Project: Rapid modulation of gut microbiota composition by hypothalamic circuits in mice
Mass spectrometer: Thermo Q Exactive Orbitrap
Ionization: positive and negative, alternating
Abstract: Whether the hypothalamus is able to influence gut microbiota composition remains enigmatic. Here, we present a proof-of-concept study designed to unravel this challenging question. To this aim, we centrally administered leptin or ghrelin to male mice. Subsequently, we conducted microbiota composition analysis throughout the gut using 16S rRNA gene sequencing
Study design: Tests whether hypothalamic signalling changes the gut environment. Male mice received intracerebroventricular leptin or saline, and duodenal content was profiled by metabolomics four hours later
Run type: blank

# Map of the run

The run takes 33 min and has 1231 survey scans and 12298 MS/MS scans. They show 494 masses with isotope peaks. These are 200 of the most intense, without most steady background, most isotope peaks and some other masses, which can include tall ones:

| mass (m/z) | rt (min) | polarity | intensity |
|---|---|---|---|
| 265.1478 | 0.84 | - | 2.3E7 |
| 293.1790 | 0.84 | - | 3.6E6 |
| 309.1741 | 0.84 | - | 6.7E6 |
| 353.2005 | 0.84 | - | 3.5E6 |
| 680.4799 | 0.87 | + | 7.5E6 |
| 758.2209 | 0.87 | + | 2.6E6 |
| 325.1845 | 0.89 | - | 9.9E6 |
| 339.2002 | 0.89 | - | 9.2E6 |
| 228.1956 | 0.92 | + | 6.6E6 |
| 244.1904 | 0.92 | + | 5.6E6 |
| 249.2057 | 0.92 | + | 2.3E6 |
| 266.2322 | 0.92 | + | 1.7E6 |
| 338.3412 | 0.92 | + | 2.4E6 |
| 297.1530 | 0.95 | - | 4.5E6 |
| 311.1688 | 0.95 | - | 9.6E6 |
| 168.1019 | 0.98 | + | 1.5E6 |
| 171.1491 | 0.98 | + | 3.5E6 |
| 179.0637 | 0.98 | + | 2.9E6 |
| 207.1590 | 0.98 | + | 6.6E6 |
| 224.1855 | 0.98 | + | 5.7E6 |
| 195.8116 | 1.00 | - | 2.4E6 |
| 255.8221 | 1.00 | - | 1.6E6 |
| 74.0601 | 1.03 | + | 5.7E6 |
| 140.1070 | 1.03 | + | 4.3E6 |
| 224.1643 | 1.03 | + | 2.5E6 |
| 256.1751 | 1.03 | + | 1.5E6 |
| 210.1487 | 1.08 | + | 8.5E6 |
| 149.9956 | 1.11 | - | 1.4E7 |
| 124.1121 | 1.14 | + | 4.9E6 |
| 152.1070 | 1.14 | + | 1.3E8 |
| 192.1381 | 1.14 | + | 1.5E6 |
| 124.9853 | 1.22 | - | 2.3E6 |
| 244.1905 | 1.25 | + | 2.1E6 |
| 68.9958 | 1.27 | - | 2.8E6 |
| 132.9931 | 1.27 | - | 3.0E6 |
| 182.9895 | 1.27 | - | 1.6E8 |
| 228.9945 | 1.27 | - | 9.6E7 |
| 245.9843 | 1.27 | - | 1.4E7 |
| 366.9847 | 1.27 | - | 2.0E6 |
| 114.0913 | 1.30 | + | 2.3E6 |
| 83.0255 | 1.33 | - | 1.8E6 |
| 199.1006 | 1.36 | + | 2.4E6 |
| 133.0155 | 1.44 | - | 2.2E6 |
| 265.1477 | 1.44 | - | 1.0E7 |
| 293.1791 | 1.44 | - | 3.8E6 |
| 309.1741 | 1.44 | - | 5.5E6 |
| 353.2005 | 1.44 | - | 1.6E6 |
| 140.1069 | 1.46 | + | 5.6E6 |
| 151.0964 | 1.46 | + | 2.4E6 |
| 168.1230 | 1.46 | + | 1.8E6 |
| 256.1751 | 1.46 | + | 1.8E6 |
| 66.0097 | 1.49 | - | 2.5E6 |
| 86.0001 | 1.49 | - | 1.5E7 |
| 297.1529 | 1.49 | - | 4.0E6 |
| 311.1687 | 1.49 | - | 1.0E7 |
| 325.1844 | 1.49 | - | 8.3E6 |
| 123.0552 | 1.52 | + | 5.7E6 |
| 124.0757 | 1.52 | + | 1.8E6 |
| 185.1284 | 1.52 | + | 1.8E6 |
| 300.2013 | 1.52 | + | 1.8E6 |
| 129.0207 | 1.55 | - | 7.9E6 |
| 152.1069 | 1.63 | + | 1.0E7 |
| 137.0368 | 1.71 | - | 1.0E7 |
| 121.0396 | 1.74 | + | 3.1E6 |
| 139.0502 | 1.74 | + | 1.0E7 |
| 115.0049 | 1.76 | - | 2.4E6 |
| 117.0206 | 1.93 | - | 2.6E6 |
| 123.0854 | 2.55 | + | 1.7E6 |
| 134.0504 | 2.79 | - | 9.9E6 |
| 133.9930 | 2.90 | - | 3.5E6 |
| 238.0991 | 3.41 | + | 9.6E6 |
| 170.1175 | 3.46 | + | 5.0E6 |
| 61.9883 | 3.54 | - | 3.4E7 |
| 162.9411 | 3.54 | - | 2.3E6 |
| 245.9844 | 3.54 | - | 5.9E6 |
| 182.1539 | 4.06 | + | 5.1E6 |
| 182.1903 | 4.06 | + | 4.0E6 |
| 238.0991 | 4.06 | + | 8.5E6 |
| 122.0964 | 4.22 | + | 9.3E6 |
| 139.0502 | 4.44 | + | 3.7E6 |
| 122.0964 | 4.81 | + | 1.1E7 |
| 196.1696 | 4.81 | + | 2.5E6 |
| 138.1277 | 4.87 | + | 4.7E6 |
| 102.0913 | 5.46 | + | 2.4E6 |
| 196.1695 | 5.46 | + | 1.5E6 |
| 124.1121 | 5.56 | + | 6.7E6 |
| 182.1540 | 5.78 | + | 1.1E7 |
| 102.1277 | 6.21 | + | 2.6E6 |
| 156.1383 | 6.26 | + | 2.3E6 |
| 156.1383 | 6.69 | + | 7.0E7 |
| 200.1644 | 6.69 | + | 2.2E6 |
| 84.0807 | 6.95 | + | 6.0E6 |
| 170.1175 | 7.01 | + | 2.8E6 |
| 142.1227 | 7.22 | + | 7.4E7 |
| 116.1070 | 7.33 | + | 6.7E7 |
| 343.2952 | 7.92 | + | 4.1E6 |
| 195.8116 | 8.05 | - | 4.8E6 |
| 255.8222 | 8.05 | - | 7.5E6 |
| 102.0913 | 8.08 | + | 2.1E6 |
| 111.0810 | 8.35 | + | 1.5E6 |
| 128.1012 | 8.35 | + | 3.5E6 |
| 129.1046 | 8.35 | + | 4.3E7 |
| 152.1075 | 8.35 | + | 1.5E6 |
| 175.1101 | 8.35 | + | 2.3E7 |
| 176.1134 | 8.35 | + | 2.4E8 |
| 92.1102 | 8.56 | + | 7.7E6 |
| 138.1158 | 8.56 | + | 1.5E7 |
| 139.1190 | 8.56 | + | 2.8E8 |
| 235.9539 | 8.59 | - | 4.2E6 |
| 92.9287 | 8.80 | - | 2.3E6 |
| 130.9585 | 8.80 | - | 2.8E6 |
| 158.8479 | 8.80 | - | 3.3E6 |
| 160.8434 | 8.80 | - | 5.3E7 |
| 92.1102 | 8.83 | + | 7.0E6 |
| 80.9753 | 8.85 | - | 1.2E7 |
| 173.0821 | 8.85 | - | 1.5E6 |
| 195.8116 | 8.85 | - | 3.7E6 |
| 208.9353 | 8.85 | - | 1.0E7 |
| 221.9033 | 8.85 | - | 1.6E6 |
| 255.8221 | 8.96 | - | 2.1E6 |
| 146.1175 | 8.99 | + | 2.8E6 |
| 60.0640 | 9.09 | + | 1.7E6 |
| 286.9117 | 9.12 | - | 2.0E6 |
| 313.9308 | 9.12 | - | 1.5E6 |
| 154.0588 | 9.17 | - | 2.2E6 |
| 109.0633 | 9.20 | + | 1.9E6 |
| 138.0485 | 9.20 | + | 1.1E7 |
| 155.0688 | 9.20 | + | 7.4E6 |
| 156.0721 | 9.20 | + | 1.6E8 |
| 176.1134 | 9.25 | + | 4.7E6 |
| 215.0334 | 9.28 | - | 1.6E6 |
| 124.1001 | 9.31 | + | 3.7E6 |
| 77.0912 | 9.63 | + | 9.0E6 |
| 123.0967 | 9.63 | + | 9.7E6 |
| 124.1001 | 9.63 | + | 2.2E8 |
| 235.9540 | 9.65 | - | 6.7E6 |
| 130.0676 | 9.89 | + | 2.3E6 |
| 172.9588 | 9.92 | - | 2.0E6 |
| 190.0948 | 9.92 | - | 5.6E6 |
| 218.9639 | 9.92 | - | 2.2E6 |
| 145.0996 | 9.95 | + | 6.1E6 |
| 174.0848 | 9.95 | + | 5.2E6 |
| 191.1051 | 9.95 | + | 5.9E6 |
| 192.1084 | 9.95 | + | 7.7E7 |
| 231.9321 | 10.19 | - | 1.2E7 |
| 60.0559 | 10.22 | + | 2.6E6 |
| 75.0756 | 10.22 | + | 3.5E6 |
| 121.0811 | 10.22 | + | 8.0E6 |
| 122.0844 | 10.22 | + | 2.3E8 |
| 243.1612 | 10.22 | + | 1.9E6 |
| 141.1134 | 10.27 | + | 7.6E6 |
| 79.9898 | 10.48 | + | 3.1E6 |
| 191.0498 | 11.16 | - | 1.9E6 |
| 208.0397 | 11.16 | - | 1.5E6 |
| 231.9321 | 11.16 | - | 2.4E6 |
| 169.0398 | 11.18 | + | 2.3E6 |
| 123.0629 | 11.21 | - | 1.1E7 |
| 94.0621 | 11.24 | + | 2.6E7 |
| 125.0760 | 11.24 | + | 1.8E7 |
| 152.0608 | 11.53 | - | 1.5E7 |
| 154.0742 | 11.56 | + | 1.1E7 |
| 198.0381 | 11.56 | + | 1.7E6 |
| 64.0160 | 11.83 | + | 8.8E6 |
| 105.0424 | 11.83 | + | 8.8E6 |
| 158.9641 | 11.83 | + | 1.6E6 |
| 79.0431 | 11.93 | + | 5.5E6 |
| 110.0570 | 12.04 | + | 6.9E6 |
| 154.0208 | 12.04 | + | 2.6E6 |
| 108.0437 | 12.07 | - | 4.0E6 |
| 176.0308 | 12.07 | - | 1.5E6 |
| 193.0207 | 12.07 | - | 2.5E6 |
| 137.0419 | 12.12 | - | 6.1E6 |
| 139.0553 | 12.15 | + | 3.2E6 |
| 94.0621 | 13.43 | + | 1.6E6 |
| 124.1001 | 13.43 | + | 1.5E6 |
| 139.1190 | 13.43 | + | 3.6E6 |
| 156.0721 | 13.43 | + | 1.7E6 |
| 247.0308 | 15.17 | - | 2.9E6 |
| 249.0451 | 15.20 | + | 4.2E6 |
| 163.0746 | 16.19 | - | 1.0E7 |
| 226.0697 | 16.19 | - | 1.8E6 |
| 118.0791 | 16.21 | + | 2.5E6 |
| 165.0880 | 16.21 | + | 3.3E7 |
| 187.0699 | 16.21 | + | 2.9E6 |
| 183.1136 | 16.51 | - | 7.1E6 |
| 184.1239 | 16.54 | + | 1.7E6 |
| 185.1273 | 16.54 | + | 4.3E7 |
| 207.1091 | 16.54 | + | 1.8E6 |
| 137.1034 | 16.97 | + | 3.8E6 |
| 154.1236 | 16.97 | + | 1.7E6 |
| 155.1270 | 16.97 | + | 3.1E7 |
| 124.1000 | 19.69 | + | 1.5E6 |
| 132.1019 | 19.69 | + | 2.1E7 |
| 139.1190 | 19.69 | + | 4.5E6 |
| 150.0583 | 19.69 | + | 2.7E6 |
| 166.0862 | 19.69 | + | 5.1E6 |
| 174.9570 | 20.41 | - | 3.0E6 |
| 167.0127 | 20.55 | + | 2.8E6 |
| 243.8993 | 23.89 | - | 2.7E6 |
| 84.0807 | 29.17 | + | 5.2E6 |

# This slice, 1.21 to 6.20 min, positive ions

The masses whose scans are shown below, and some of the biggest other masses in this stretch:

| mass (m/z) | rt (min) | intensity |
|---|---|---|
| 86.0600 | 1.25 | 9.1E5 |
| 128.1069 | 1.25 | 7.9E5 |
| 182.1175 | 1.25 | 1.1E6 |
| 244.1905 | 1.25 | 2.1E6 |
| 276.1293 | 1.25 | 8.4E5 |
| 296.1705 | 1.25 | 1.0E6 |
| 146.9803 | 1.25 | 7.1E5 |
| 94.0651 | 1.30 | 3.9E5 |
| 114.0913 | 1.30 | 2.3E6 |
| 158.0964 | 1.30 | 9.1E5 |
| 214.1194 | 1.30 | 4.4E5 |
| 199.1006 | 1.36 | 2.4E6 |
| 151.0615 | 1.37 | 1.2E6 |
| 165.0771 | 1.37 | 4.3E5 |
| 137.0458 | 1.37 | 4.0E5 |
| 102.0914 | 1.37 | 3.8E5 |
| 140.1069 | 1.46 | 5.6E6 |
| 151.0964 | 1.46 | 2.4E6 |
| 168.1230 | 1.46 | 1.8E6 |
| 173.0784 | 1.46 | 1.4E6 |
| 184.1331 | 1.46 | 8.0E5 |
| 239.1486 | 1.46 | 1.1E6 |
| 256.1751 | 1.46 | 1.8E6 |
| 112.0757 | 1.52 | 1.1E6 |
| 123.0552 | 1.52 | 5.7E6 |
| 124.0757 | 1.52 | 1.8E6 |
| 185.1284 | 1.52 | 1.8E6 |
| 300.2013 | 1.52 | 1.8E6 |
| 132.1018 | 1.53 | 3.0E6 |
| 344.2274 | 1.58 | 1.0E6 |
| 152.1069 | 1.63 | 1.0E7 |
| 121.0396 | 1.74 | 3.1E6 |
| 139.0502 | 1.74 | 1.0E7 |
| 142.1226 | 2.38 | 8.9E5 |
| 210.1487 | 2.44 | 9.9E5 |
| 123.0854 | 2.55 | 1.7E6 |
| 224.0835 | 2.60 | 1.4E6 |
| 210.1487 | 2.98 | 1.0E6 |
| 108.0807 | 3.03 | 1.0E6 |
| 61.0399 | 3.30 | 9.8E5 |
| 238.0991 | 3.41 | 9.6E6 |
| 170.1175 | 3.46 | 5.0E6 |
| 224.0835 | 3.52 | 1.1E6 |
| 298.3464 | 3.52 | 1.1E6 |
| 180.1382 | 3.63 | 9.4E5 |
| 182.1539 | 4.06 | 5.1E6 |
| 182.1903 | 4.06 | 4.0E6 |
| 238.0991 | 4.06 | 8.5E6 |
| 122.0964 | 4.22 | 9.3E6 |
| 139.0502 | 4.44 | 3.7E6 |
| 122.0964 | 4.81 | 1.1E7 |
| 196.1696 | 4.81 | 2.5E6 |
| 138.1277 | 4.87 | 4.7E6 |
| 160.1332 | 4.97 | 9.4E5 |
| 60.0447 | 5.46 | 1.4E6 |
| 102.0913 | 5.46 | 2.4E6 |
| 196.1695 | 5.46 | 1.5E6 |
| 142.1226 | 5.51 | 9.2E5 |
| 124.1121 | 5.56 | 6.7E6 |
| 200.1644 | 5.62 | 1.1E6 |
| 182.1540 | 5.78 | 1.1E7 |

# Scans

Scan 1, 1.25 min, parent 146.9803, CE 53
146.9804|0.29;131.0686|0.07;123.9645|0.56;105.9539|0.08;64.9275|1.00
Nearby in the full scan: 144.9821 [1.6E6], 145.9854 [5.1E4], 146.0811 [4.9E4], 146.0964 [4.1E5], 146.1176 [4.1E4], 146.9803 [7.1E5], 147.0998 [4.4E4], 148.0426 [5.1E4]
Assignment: Reads as inorganic or metal-containing ion.

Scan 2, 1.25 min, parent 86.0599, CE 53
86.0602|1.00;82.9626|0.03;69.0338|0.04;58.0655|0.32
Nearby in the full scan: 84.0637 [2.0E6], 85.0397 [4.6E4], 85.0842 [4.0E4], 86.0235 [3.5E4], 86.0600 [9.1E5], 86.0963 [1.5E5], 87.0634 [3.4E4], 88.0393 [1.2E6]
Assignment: Likely formula C4H7NO ([M+H]+, ion C4H8NO+).
Peaks: 58.0655 C3H8N+ (CO lost); 69.0338 C4H5O+ (NH3 lost); 86.0602 C4H8NO+ (precursor)
Possible structures for C4H7NO [M+H]+ (probability): Methacrylamide, C=C(C)C(N)=O 0.17; 3-ethylaziridin-2-one, CCC1NC1=O 0.06; 3-iminobutan-2-one, CC(=N)C(C)=O 0.04; 2-Pyrrolidinone, OC1=NCCC1 0.03; other 0.70

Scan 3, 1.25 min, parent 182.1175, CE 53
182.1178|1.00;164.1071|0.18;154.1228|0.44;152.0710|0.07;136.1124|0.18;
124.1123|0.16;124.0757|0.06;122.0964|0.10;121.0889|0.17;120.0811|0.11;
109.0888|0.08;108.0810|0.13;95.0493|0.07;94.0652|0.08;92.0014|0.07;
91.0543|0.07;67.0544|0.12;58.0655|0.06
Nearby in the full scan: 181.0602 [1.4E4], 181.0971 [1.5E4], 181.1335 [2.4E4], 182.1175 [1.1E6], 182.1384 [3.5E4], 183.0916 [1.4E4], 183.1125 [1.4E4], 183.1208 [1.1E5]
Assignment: Ion formula C10H16NO2+; adduct and structure open.
Peaks: 58.0655 C3H8N+ (C7H8O2 lost); 67.0544 C5H7+ (C5H9NO2 lost); 91.0543 C7H7+ (C3H9NO2 lost); 94.0652 C6H8N+ (C4H8O2 lost); 95.0493 C6H7O+ (C4H9NO lost); 108.0810 C7H10N+ (C3H6O2 lost); 120.0811 C8H10N+ (C2H6O2 lost); 121.0889 C8H11N+•; 122.0964 C8H12N+ (C2H4O2 lost); 124.0757 C7H10NO+ (C3H6O lost); 124.1123 C8H14N+ (C2H2O2 lost); 136.1124 C9H14N+ (CH2O2 lost); 152.0710 C8H10NO2+ (C2H6 lost); 154.1228 C9H16NO+ (CO lost); 164.1071 C10H14NO+ (H2O lost); 182.1178 C10H16NO2+ (precursor)

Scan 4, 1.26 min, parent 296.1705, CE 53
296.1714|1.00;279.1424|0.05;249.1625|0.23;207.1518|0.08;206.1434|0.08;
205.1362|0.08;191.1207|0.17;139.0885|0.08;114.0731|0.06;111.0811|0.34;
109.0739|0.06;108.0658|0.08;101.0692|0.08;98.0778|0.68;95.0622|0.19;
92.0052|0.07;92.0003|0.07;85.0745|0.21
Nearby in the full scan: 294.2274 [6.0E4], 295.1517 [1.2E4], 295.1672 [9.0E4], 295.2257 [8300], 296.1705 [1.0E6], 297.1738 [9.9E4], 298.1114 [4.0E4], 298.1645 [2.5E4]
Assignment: Unassigned.

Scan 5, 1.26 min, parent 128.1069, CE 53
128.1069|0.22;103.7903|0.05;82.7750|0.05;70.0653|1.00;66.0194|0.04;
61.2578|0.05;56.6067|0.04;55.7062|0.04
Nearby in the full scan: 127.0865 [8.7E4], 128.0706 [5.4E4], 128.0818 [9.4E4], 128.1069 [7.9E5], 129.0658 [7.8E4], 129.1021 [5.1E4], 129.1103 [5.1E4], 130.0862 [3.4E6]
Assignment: Ion formula C7H14NO+; adduct and structure open. This scan alone may not settle the call.
Peaks: 70.0653 C4H8N+ (C3H6O lost); 128.1069 C7H14NO+ (precursor)

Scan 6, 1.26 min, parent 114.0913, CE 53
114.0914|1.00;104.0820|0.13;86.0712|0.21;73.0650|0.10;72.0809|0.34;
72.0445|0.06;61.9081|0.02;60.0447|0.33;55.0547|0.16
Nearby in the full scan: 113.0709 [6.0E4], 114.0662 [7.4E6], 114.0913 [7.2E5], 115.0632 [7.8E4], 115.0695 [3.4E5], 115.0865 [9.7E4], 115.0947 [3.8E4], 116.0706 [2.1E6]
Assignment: Best ion formula, uncertain: C6H12NO+. The spectrum may be mixed.
Peaks: 55.0547 C4H7+ (C2H5NO lost); 60.0447 C2H6NO+ (C4H6 lost); 72.0445 C3H6NO+ (C3H6 lost); 72.0809 C4H10N+ (C2H2O lost); 73.0650 C4H9O+ (C2H3N lost); 114.0914 C6H12NO+ (precursor)

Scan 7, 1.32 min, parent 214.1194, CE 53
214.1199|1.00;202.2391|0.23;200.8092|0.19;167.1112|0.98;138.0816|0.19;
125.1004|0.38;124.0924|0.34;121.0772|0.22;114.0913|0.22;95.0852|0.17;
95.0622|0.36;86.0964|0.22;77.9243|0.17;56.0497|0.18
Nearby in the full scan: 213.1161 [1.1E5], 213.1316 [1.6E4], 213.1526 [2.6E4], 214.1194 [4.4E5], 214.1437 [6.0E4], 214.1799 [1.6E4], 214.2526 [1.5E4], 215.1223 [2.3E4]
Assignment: No confident match or formula.

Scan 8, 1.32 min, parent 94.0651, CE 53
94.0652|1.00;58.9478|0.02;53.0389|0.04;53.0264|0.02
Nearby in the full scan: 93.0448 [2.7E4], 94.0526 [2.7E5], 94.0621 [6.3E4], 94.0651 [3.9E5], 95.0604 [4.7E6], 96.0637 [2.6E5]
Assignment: Ion formula C6H8N+; adduct and structure open.
Peaks: 53.0389 C4H5+ (C2H3N lost); 94.0652 C6H8N+ (precursor)

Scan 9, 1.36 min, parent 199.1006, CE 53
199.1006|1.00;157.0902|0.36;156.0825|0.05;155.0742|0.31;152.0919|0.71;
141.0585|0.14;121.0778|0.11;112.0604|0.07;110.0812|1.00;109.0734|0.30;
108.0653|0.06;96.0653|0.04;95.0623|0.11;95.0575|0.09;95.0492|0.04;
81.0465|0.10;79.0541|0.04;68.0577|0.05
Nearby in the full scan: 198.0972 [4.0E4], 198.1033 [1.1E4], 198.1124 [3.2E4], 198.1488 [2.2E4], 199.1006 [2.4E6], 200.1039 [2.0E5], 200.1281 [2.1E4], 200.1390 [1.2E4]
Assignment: Mass differences fit C2H2O to 157.0902.

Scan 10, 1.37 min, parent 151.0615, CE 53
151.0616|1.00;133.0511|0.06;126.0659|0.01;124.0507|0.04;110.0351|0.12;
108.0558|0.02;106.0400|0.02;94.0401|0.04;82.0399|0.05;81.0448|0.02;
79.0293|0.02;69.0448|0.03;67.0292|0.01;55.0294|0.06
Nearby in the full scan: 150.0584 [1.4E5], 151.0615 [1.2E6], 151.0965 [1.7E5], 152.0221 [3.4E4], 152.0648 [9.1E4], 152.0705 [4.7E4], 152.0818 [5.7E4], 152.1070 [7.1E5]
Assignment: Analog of Hypoxanthine (O=c1[nH]cnc2[nH]cnc12); mass difference +14.0157, +CH2. 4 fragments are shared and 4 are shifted. Formula C6H6N4O, [M+H]+. The formula is firmer than the structure.
Peaks: 55.0294 C2H3N2+ (C4H4N2O lost); 67.0292 C3H3N2+ (C3H4N2O lost); 69.0448 C3H5N2+ (C3H2N2O lost); 79.0293 C4H3N2+ (C2H4N2O lost); 81.0448 C4H5N2+ (C2H2N2O lost); 82.0399 C3H4N3+ (C3H3NO lost); 94.0401 C4H4N3+ (C2H3NO lost); 106.0400 C5H4N3+ (CH3NO lost); 108.0558 C5H6N3+ (HNCO lost); 110.0351 C4H4N3O+ (C2H3N lost); 124.0507 C5H6N3O+ (HCN lost); 133.0511 C6H5N4+ (H2O lost); 151.0616 C6H7N4O+ (precursor)

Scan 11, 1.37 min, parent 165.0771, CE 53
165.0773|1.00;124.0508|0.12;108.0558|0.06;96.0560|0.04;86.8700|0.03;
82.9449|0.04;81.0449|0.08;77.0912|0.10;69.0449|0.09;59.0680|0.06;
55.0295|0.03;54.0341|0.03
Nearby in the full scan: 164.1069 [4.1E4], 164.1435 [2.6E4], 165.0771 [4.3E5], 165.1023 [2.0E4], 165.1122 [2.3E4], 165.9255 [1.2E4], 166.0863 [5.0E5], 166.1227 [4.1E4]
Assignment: Ion formula C7H9N4O+; adduct and structure open.
Peaks: 54.0341 C3H4N+ (C4H5N3O lost); 55.0295 C2H3N2+ (C5H6N2O lost); 69.0449 C3H5N2+ (C4H4N2O lost); 81.0449 C4H5N2+ (C3H4N2O lost); 96.0560 C4H6N3+ (C3H3NO lost); 108.0558 C5H6N3+ (C2H3NO lost); 124.0508 C5H6N3O+ (C2H3N lost); 165.0773 C7H9N4O+ (precursor)

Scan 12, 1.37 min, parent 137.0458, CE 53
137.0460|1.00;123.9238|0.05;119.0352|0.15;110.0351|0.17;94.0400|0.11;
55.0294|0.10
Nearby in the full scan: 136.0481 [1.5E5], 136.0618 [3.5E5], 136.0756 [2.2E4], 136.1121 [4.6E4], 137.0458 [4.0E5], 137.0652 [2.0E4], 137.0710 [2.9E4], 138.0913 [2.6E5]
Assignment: Likely formula C5H4N4O ([M+H]+, ion C5H5N4O+).
Peaks: 55.0294 C2H3N2+ (C3H2N2O lost); 94.0400 C4H4N3+ (HNCO lost); 110.0351 C4H4N3O+ (HCN lost); 119.0352 C5H3N4+ (H2O lost); 137.0460 C5H5N4O+ (precursor)
Possible structures for C5H4N4O [M+H]+ (probability): Hypoxanthine, Oc1ncnc2nc[nH]c12 0.37; Allopurinol, Oc1ncnc2n[nH]cc12 0.10; other 0.53

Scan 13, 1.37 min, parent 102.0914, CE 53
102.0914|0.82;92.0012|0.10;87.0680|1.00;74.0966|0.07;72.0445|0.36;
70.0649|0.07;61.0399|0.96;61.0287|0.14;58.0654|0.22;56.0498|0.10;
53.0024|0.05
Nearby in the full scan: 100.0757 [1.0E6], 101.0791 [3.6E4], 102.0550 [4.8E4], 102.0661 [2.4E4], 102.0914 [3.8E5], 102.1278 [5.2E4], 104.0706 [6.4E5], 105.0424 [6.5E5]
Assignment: Ion formula C5H12NO+; adduct and structure open.
Peaks: 56.0498 C3H6N+ (C2H6O lost); 58.0654 C3H8N+ (C2H4O lost); 70.0649 C4H8N+ (CH4O lost); 72.0445 C3H6NO+ (C2H6 lost); 74.0966 C4H12N+ (CO lost); 102.0914 C5H12NO+ (precursor)

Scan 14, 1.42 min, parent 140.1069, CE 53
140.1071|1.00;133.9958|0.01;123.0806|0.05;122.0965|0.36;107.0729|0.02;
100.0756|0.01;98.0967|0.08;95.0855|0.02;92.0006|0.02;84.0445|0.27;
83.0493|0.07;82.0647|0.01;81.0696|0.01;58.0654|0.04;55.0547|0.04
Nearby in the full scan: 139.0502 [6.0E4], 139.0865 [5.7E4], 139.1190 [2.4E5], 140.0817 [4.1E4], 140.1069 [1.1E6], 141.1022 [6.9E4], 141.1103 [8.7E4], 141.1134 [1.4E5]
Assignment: Likely formula C8H13NO ([M+H]+, ion C8H14NO+).
Peaks: 55.0547 C4H7+ (C4H7NO lost); 58.0654 C3H8N+ (C5H6O lost); 83.0493 C5H7O+ (C3H7N lost); 84.0445 C4H6NO+ (C4H8 lost); 95.0855 C7H11+ (CH3NO lost); 98.0967 C6H12N+ (C2H2O lost); 122.0965 C8H12N+ (H2O lost); 123.0806 C8H11O+ (NH3 lost); 140.1071 C8H14NO+ (precursor)
Possible structures for C8H13NO [M+H]+ (probability): 5-imino-3,3-dimethylcyclohexan-1-one, CC1(C)CC(=N)CC(=O)C1 0.23; CC1=NC(C)(C)CC(=O)C1 (in silico) 0.06; 4,4-dimethyl-3,5-dihydro-1H-azepin-2-one, CC1(C)CC=CNC(=O)C1 0.03; other 0.68

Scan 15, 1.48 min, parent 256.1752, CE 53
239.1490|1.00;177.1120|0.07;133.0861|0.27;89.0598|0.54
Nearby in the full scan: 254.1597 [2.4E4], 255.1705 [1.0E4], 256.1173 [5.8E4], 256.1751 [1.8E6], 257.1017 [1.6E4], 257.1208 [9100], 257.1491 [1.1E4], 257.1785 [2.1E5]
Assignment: Best structure, with high confidence: pentaethylene glycol, OCCOCCOCCOCCOCCO (C10H22O6, [M+NH4]+). Class: Organooxygen compounds.
Peaks: 89.0598 C4H9O2+ from *CCOCCO; 133.0861 C6H13O3+ from *CCOCCOCCO; 177.1120 C8H17O4+ from *CCOCCOCCOCCO; 239.1490 C10H23O6+ (NH3 lost)
Possible structures for C10H22O6 [M+NH4]+ (probability): pentaethylene glycol, OCCOCCOCCOCCOCCO 0.91; other 0.09

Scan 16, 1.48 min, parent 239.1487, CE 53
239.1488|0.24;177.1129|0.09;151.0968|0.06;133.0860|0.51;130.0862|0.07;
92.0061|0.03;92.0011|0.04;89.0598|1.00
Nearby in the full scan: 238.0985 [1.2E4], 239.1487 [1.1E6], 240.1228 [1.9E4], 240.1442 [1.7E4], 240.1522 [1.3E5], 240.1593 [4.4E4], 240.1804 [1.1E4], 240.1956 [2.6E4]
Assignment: Appears at about the same time as scan 15, and together they fit one molecule, C10H22O6, as [M+NH4]+ there and [M+H]+ here. So this ion is probably C10H23O6+.
Peaks: 89.0598 C4H9O2+ (C6H14O4 lost); 133.0860 C6H13O3+ (C4H10O3 lost); 151.0968 C6H15O4+ (C4H8O2 lost); 177.1129 C8H17O4+ (C2H6O2 lost); 239.1488 C10H23O6+ (precursor)

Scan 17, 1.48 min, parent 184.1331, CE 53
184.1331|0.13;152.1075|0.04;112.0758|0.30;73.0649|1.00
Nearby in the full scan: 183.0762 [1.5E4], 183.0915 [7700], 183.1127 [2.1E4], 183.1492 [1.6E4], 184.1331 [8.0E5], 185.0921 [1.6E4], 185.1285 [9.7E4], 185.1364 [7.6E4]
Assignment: Likely formula C10H17NO2 ([M+H]+, ion C10H18NO2+).
Peaks: 73.0649 C4H9O+ (C6H9NO lost); 112.0758 C6H10NO+ (C4H8O lost); 152.1075 C9H14NO+ (CH4O lost); 184.1331 C10H18NO2+ (precursor)

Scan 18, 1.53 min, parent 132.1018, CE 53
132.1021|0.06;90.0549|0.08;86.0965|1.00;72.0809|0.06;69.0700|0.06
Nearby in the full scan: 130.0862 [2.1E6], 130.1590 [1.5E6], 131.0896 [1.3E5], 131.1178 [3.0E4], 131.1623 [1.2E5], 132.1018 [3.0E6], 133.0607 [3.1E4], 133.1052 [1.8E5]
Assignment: Ion formula C6H14NO2+; adduct and structure open. Class: Carboxylic acids and derivatives.
Peaks: 69.0700 C5H9+ (CH5NO2 lost); 72.0809 C4H10N+ (C2H4O2 lost); 86.0965 C5H12N+ (CH2O2 lost); 90.0549 C3H8NO2+ (C3H6 lost); 132.1021 C6H14NO2+ (precursor)

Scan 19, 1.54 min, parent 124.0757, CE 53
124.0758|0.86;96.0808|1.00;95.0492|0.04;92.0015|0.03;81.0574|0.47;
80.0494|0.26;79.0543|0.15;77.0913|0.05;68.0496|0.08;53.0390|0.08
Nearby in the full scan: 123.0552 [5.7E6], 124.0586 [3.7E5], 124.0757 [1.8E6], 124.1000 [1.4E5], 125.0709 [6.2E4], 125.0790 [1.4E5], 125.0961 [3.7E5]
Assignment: Ion formula C7H10NO+; adduct and structure open.
Peaks: 53.0390 C4H5+ (C3H5NO lost); 68.0496 C4H6N+ (C3H4O lost); 79.0543 C6H7+ (CH3NO lost); 80.0494 C5H6N+ (C2H4O lost); 95.0492 C6H7O+ (CH3N lost); 96.0808 C6H10N+ (CO lost); 124.0758 C7H10NO+ (precursor)

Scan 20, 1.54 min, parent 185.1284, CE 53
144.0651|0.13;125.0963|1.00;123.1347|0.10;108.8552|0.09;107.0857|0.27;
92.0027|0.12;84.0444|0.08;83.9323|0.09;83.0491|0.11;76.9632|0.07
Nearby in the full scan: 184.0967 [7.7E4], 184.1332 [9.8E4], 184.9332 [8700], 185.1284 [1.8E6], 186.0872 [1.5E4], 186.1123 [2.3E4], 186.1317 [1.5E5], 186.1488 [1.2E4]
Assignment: Likely formula C9H16N2O2 ([M+H]+, ion C9H17N2O2+).
Peaks: 83.0491 C5H7O+ (C4H10N2O lost); 84.0444 C4H6NO+ (C5H11NO lost); 107.0857 C8H11+ (CH6N2O2 lost); 125.0963 C8H13O+ (CH4N2O lost)
Possible structures for C9H16N2O2 [M+H]+ (probability): Apronal, C=CCC(C(=O)NC(N)=O)C(C)C 0.17; other 0.83

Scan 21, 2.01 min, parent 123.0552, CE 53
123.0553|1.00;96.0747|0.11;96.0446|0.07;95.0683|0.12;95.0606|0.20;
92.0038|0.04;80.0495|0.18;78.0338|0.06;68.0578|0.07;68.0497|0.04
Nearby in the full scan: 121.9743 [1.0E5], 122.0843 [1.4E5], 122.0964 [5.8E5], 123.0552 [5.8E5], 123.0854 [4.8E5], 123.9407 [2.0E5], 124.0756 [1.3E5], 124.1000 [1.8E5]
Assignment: Likely formula C6H6N2O ([M+H]+, ion C6H7N2O+).
Peaks: 68.0497 C4H6N+ (C2HNO lost); 78.0338 C5H4N+ (CH3NO lost); 80.0495 C5H6N+ (HNCO lost); 95.0606 C5H7N2+ (CO lost); 96.0446 C5H6NO+ (HCN lost); 123.0553 C6H7N2O+ (precursor)
Possible structures for C6H6N2O [M+H]+ (probability): Nicotinamide, NC(=O)c1cccnc1 0.05; 2-amino-4-iminocyclohexa-2,5-dien-1-one, N=C1C=CC(=O)C(N)=C1 0.05; Isonicotinamide, NC(=O)c1ccncc1 0.05; 4,5-dihydro-1H-pyrrolo[3,4-b]pyrrol-6-one, O=C1NCc2cc[nH]c21 0.03; other 0.82

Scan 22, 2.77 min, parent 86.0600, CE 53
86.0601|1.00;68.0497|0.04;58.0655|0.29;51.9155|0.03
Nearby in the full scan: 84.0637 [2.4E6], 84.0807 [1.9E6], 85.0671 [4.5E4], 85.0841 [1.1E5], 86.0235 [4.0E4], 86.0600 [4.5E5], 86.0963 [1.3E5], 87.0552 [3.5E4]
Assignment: Ion formula C4H8NO+; adduct and structure open.
Peaks: 58.0655 C3H8N+ (CO lost); 68.0497 C4H6N+ (H2O lost); 86.0601 C4H8NO+ (precursor)
Possible structures for C4H7NO [M+H]+ (probability): 1,3-dimethylaziridin-2-one, CC1C(=O)N1C 0.04; 2-aminobut-3-enal, C=CC(N)C=O 0.04; 2-methyl-2H-oxet-3-amine, CC1OC=C1N 0.03; other 0.89

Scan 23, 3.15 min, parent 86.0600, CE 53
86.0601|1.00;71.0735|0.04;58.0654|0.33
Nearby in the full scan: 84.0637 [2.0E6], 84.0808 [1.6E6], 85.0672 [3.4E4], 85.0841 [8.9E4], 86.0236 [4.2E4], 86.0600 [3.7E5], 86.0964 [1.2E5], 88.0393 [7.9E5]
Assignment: Ion formula C4H8NO+; adduct and structure open. This scan alone may not settle the call.
Peaks: 58.0654 C3H8N+ (CO lost); 86.0601 C4H8NO+ (precursor)
Possible structures for C4H7NO [M+H]+ (probability): 1,3-dimethylaziridin-2-one, CC1C(=O)N1C 0.16; 3-ethylaziridin-2-one, CCC1NC1=O 0.06; 2-methyl-2H-oxet-3-amine, CC1OC=C1N 0.05; other 0.73

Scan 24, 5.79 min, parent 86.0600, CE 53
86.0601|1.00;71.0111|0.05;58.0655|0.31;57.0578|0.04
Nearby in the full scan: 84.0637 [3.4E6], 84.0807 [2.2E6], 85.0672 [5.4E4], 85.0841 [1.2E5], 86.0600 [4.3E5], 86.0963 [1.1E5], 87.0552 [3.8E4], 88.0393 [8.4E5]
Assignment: Ion formula C4H8NO+; adduct and structure open.
Peaks: 58.0655 C3H8N+ (CO lost); 86.0601 C4H8NO+ (precursor)
Possible structures (probability): 1,3-dimethylaziridin-2-one, CC1C(=O)N1C as [M+H]+ 0.16; 3-ethylaziridin-2-one, CCC1NC1=O as [M+H]+ 0.05; 1,1-dimethylaziridin-1-ium-2-one, C[N+]1(C)CC1=O as [M]+ 0.03; other 0.76

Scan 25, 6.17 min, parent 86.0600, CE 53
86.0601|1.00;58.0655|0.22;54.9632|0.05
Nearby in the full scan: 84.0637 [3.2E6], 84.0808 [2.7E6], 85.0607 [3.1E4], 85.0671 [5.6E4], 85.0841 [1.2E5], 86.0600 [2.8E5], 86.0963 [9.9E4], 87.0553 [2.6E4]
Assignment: Ion formula C4H8NO+; adduct and structure open. This scan alone may not settle the call.
Peaks: 58.0655 C3H8N+ (CO lost); 86.0601 C4H8NO+ (precursor)
Possible structures for C4H7NO [M+H]+ (probability): 1,3-dimethylaziridin-2-one, CC1C(=O)N1C 0.10; 3-ethylaziridin-2-one, CCC1NC1=O 0.04; other 0.86

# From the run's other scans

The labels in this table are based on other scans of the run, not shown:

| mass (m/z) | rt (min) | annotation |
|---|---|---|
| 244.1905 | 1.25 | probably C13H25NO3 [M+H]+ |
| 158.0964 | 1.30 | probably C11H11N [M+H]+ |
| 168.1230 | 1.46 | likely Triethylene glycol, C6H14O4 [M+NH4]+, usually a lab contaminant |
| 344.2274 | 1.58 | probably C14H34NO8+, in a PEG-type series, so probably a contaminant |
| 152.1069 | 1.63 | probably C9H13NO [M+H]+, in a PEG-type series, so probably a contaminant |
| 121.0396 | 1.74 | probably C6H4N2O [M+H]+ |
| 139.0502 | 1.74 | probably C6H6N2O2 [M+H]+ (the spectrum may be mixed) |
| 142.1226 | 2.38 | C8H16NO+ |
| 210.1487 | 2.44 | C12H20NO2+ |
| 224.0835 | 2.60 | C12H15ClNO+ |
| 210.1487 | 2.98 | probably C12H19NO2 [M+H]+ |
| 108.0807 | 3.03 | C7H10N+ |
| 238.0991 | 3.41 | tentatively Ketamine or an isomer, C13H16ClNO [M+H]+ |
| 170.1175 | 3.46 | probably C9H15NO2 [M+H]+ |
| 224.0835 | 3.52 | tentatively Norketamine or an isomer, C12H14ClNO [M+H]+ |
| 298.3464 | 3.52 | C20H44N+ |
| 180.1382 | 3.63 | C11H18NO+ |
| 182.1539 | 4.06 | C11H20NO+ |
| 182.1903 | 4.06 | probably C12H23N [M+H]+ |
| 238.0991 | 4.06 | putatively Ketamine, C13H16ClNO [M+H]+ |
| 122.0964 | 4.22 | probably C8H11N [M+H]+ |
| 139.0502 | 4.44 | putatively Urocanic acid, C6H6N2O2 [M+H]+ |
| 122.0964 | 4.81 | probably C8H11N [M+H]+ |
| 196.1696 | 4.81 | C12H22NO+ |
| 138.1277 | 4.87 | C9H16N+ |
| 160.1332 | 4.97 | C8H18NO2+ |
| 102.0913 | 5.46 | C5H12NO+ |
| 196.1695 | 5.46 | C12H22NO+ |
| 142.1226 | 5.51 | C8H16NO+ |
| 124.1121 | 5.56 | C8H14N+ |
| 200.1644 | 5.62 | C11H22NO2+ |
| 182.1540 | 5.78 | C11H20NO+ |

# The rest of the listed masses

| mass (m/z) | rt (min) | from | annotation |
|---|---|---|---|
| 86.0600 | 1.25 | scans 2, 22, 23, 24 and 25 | probably C4H7NO [M+H]+ |
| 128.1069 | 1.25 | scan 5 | probably C7H14NO+ |
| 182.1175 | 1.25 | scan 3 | C10H16NO2+ |
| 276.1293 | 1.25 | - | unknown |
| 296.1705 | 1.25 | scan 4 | unknown |
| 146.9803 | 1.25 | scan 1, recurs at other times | probably an inorganic or metal-containing ion (perhaps background, or a peak's tail) |
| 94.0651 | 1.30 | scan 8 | C6H8N+ |
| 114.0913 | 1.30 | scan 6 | tentatively C6H12NO+ (the spectrum may be mixed) |
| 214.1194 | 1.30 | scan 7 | unknown |
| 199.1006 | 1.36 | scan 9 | unknown |
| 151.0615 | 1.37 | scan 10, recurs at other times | probably C6H6N4O [M+H]+ (perhaps background, or a peak's tail) |
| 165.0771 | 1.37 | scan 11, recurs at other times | C7H9N4O+ (perhaps background, or a peak's tail) |
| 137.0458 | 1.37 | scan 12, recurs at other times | probably C5H4N4O [M+H]+ (perhaps background, or a peak's tail) |
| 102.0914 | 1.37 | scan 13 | C5H12NO+ |
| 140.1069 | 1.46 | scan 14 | probably C8H13NO [M+H]+ |
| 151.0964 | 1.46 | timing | probably [M+H]+ of the molecule that gives 168.1230 (likely Triethylene glycol), usually a lab contaminant |
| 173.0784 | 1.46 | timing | probably [M+Na]+ of the molecule that gives 168.1230 (likely Triethylene glycol), usually a lab contaminant |
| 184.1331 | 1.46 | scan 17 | probably C10H17NO2 [M+H]+ |
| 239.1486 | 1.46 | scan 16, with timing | probably [M+H]+ of the molecule that gives 256.1751 (pentaethylene glycol), usually a lab contaminant |
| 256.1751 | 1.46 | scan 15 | pentaethylene glycol, C10H22O6 [M+NH4]+, usually a lab contaminant |
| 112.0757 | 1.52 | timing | probably an in-source fragment of the molecule that gives 184.1331 (C10H17NO2) |
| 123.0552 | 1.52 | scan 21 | probably C6H6N2O [M+H]+ |
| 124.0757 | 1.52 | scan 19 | C7H10NO+ |
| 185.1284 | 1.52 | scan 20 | probably C9H16N2O2 [M+H]+ |
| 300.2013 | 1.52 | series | probably an ethoxylated polymer, one of a series 44.026 Da apart in neutral mass |
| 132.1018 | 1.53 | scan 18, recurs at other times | C6H14NO2+ (perhaps background, or a peak's tail) |
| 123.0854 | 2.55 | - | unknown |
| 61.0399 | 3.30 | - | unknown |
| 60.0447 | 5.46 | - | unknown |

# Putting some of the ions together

- At 1.46 min, 2 masses probably come from one molecule, pentaethylene glycol (C10H22O6), usually a lab contaminant: 256.1751 [M+NH4]+ and 239.1486 [M+H]+.
- At 1.46 min, 3 masses probably come from one molecule, likely Triethylene glycol (C6H14O4), usually a lab contaminant: 168.1230 [M+NH4]+, 151.0964 [M+H]+ and 173.0784 [M+Na]+.
- At 1.46 min, 2 masses probably come from one molecule, C10H17NO2: 184.1331 [M+H]+ and 112.0757 fragment.